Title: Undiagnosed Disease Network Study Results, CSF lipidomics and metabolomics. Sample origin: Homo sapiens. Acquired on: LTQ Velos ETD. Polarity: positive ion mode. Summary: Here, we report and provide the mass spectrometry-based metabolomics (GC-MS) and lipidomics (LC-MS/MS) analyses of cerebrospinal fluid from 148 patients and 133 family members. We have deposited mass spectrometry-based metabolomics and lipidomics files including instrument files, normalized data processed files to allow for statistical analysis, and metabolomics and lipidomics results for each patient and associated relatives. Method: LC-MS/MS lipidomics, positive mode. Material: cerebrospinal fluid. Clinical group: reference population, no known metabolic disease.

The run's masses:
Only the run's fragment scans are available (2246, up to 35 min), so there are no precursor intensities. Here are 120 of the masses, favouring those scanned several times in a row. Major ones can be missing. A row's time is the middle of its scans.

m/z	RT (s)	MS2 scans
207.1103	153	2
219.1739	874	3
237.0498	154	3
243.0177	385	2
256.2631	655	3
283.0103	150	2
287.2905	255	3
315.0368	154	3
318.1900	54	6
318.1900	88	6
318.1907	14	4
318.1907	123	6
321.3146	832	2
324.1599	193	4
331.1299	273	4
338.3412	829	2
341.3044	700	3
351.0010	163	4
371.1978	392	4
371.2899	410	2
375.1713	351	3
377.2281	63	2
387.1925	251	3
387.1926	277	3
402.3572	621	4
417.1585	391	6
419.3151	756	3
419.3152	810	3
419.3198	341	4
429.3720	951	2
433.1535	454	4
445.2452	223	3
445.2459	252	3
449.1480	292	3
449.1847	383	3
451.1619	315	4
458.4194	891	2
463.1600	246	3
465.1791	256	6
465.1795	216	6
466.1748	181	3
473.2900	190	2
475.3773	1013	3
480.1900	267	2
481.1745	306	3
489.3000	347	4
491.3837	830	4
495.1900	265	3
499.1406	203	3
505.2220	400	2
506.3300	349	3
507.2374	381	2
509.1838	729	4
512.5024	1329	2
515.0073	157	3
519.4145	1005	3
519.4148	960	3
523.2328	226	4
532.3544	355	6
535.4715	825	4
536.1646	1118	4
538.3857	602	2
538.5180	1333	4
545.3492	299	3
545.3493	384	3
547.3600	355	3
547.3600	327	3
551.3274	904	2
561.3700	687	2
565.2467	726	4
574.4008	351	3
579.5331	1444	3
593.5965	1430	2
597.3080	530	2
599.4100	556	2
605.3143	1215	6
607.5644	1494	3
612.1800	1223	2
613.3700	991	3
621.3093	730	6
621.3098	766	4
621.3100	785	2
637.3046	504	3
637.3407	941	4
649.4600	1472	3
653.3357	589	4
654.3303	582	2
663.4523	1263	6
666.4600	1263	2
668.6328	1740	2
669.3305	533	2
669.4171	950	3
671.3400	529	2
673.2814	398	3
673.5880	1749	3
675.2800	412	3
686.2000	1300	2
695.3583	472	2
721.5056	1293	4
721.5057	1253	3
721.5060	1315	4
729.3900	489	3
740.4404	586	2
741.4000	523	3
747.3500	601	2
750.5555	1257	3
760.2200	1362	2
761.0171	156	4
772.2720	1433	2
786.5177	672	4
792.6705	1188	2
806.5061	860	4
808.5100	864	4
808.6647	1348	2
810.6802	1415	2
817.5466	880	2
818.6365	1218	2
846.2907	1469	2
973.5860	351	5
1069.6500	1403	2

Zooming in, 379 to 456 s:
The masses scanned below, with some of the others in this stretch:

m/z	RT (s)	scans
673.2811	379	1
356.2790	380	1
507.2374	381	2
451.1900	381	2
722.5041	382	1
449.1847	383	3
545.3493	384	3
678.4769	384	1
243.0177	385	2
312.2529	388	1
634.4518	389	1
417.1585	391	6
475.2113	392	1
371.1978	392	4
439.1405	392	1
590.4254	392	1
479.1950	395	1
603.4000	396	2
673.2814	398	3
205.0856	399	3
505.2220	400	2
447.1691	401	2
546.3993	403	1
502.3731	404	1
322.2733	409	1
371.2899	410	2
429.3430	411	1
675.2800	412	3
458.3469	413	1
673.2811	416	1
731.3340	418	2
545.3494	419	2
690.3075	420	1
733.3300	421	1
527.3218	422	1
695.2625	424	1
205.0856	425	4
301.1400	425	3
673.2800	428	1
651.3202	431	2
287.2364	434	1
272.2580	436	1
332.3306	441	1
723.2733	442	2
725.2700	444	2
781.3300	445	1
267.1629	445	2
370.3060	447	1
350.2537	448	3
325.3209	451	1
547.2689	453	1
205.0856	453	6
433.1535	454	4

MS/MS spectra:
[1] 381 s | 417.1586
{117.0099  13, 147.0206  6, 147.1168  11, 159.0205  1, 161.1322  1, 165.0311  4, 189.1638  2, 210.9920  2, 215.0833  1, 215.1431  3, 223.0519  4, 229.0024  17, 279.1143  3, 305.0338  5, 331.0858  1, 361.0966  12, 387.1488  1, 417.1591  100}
Tentatively CC(C)(C)c1ccc(OP2OCC3(COP(O)OC3)CO2)c(C(C)(C)C)c1 (C19H30O6P2, [M+H]+).
Fragment ions:
  147.0206: C5H8O3P+
  147.1168: C11H15+
  159.0205: C6H8O3P+
  161.1322: C12H17+
  189.1638: C14H21+
  210.9920: C5H9O5P2+
  215.0833: C10H16O3P+
  215.1431: C15H19O+
  223.0519: C11H12O3P+
  229.0024: C5H11O6P2+
  305.0338: C11H15O6P2+
  331.0858: C14H21O5P2+ (loss of C5H10O)
  361.0966: C15H23O6P2+ (loss of C4H8)
  387.1488: C18H29O5P2+ (loss of CH2O)
  417.1591: C19H31O6P2+ precursor
Possible structures for C19H30O6P2 [M+H]+ (probability):
  CC(C)(C)c1ccc(OP2OCC3(COP(O)OC3)CO2)c(C(C)(C)C)c1 58%
  not listed 42%

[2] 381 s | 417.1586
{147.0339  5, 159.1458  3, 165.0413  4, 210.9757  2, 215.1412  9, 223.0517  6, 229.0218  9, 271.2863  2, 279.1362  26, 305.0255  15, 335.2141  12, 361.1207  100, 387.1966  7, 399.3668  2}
Tentative composition C19H31O6P2+. A better scan would help confirm this. Some main peaks are unassigned, so the spectrum may be mixed.

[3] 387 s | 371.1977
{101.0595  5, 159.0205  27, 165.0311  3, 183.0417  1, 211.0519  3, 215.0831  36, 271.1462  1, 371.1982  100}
Likely metal adduct ion.

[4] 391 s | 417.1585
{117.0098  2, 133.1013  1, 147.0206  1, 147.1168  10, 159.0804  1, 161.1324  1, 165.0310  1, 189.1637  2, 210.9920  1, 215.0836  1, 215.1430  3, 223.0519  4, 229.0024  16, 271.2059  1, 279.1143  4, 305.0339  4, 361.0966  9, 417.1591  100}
Tentatively CC(C)(C)c1ccc(OP2OCC3(COP(O)OC3)CO2)c(C(C)(C)C)c1 (C19H30O6P2, [M+H]+).
Fragment ions:
  133.1013: C10H13+
  147.0206: C5H8O3P+
  147.1168: C11H15+
  159.0804: C11H11O+
  161.1324: C12H17+
  189.1637: C14H21+
  210.9920: C5H9O5P2+
  215.0836: C10H16O3P+
  215.1430: C15H19O+
  223.0519: C11H12O3P+
  229.0024: C5H11O6P2+
  305.0339: C11H15O6P2+
  361.0966: C15H23O6P2+ (loss of C4H8)
  417.1591: C19H31O6P2+ precursor
Possible structures for C19H30O6P2 [M+H]+ (probability):
  CC(C)(C)c1ccc(OP2OCC3(COP(O)OC3)CO2)c(C(C)(C)C)c1 58%
  not listed 42%

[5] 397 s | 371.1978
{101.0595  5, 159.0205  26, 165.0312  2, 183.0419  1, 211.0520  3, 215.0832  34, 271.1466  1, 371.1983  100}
Likely metal adduct ion.

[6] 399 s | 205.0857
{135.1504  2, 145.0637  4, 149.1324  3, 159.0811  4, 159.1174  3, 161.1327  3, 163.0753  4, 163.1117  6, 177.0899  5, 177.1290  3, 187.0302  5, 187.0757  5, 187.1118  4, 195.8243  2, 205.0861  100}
Tentative composition C12H13O3+.

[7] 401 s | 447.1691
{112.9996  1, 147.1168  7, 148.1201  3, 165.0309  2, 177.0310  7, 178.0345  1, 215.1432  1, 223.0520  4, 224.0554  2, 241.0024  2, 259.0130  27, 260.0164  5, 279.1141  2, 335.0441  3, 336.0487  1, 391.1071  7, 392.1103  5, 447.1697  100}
Precursor loses C4H8 to 391.1071. Low-mass fragments fit 147.1168 C11H15+. Formula: undetermined. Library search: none.

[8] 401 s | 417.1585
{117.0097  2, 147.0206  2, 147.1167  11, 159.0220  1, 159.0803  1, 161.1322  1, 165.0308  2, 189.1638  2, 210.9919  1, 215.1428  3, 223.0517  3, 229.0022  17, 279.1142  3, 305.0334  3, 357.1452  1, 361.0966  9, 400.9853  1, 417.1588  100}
Tentatively CC(C)(C)c1ccc(OP2OCC3(COP(O)OC3)CO2)c(C(C)(C)C)c1 (C19H30O6P2, [M+H]+).
Fragment ions:
  147.0206: C5H8O3P+
  147.1167: C11H15+
  159.0803: C11H11O+
  161.1322: C12H17+
  189.1638: C14H21+
  210.9919: C5H9O5P2+
  215.1428: C15H19O+
  229.0022: C5H11O6P2+
  305.0334: C11H15O6P2+
  361.0966: C15H23O6P2+ (loss of C4H8)
  417.1588: C19H31O6P2+ precursor
Possible structures for C19H30O6P2 [M+H]+ (probability):
  CC(C)(C)c1ccc(OP2OCC3(COP(O)OC3)CO2)c(C(C)(C)C)c1 58%
  not listed 42%

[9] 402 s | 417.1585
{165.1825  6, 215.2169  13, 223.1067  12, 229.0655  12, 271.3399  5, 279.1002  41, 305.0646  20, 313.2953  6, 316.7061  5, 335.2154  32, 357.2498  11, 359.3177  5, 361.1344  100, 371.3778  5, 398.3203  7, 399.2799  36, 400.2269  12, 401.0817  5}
Tentative composition C19H31O6P2+. A better scan would help confirm this.

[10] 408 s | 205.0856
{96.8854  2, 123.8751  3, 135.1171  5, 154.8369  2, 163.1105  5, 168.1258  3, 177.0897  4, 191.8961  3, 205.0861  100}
Tentative composition C12H13O3+. A better scan would help confirm this.

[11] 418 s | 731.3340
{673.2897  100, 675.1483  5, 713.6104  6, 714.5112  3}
Ranked ion formulas (unconfirmed): C31H55O19+ 0.09. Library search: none.

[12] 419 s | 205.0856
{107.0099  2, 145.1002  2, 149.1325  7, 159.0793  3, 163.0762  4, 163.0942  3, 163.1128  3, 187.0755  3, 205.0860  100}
Tentative composition C12H13O3+.

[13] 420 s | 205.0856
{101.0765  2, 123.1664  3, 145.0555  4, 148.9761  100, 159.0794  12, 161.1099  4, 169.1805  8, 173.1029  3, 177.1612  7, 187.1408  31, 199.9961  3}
Tentative composition C12H13O3+. A better scan would help confirm this. Some main peaks are unassigned, so the spectrum may be mixed.

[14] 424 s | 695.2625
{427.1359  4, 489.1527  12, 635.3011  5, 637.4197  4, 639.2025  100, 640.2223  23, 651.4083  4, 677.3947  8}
Precursor loses C4H8 to 639.2025. Ranked ion formulas (unconfirmed): C44H39O8+ 0.19. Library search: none.

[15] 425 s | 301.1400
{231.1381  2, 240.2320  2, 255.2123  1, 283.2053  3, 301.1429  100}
Tentative composition C16H22NaO4+.

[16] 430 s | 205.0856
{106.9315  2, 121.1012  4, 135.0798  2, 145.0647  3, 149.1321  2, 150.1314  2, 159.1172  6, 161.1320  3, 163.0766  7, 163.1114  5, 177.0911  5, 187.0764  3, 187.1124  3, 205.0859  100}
Tentative composition C12H13O3+.
Fragment ions:
  121.1012: C9H13+ (loss of C3O3)
  135.0798: C9H11O+ (loss of C3H2O2)
  145.0647: C10H9O+ (loss of C2H4O2)
  163.0766: C10H11O2+ (loss of C2H2O)
  177.0911: C11H13O2+ (loss of CO)
  187.0764: C12H11O2+ (loss of H2O)
  205.0859: C12H13O3+ precursor

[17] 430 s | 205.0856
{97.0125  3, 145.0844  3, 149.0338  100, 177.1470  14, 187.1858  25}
Tentative composition C12H13O3+. A better scan would help confirm this. Some main peaks are unassigned, so the spectrum may be mixed.

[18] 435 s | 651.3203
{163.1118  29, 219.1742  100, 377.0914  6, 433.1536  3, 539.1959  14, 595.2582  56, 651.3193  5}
Precursor loses C4H8 to 595.2582. Ranked ion formulas (unconfirmed): C30H51O15+ 0.28. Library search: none.

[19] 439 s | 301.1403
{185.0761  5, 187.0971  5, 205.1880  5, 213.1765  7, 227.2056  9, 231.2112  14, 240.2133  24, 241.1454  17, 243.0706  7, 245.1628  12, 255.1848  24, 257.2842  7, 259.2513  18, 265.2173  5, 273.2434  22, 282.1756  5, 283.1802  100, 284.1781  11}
Ion formula C16H22NaO4+; adduct and structure open. This ion alone may not settle the call.

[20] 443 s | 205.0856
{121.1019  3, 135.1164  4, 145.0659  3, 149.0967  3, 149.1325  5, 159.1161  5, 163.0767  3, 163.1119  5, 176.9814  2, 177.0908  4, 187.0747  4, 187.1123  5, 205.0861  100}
Tentative composition C12H13O3+. A better scan would help confirm this.

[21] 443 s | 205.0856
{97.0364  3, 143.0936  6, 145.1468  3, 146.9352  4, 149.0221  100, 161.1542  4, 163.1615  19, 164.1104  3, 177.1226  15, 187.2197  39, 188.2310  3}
Tentative composition C12H13O3+. A better scan would help confirm this.

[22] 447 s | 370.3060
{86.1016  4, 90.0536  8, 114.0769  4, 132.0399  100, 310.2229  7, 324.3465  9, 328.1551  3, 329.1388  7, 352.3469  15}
Likely formula C20H39N3O3 ([M+H]+, ion C20H40N3O3+). Likely class: Carboxylic acids and derivatives. A better scan would help confirm this.
Fragment ions:
  132.0399: C3H6N3O3+

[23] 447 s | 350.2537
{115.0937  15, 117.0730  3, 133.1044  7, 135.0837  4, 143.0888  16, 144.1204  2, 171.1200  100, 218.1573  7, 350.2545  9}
Ranked ion formulas (unconfirmed): C21H36NOS+ 0.34. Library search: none.

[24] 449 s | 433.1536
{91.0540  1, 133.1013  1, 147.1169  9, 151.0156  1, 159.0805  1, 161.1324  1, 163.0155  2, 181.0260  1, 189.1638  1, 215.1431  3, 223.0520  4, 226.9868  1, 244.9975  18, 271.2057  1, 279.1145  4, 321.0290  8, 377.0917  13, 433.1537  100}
Precursor loses C4H8 to 377.0917. Low-mass fragments fit 161.1324 C12H17+, 147.1169 C11H15+. Ranked ion formulas (unconfirmed): C21H26N2O6P+ 0.15; C24H27NaO4P+ 0.14. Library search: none.

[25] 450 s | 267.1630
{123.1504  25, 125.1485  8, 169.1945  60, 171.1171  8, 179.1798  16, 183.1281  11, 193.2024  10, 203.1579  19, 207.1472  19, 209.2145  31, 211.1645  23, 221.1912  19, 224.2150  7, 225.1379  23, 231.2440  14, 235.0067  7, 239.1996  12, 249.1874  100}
Low-mass fragments fit 169.1945 C12H25+. Formula: undetermined. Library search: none.

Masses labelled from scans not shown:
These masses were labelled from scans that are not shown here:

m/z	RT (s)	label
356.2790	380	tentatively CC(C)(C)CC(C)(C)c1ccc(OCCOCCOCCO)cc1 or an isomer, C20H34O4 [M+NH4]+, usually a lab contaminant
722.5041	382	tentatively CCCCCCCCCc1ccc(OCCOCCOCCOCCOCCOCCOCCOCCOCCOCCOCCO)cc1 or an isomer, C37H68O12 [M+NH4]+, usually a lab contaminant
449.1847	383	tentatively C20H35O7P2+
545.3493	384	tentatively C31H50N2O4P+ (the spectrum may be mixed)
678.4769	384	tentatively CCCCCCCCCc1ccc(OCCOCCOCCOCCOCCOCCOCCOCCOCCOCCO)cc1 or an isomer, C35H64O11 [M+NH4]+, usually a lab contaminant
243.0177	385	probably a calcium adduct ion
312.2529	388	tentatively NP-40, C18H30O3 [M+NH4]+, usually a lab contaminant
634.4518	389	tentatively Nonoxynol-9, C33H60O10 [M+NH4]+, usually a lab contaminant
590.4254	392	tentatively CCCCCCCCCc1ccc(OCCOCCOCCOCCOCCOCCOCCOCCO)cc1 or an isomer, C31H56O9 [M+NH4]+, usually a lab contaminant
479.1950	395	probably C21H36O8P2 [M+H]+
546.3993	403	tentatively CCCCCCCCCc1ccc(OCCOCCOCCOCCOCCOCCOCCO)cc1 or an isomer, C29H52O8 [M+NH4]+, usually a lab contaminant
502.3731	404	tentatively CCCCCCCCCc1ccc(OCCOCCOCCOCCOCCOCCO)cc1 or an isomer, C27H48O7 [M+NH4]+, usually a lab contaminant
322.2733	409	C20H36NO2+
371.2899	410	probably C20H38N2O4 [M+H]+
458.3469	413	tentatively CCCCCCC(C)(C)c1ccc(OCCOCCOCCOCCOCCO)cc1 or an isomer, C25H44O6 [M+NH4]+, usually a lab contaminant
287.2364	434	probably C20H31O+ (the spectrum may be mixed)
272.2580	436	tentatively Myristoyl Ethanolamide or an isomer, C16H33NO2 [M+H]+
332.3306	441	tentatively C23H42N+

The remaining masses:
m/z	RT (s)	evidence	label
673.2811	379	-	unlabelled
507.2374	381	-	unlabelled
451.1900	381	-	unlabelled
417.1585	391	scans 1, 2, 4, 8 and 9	tentatively CC(C)(C)c1ccc(OP2OCC3(COP(O)OC3)CO2)c(C(C)(C)C)c1, C19H30O6P2 [M+H]+, usually a lab contaminant
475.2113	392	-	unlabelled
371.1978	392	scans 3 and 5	probably a metal adduct ion
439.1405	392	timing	probably [M+Na]+ of the molecule that gives 417.1585 (C19H30O6P2), usually a lab contaminant
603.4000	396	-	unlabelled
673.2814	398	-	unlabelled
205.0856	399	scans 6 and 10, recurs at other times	tentatively C12H13O3+ (perhaps background, or a peak's tail)
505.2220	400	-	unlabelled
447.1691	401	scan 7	unlabelled
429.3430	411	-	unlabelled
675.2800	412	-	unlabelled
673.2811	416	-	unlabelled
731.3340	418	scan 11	unlabelled
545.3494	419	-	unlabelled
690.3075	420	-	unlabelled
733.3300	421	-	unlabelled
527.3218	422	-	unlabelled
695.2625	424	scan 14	unlabelled
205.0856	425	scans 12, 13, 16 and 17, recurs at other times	tentatively C12H13O3+ (perhaps background, or a peak's tail)
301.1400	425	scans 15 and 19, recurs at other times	tentatively C16H22NaO4+ (perhaps background, or a peak's tail)
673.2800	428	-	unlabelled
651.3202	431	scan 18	unlabelled
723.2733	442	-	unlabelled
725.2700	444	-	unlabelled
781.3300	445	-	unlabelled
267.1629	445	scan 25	unlabelled
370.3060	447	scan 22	probably C20H39N3O3 [M+H]+
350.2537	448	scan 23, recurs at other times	unlabelled (perhaps background, or a peak's tail)
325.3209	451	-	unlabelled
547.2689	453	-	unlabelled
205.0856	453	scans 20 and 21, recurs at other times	tentatively C12H13O3+ (perhaps background, or a peak's tail)
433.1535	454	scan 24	unlabelled

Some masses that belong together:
- At 391 s, 2 masses probably come from one molecule, tentatively CC(C)(C)c1ccc(OP2OCC3(COP(O)OC3)CO2)c(C(C)(C)C)c1 (C19H30O6P2), usually a lab contaminant: 417.1585 [M+H]+ and 439.1405 [M+Na]+.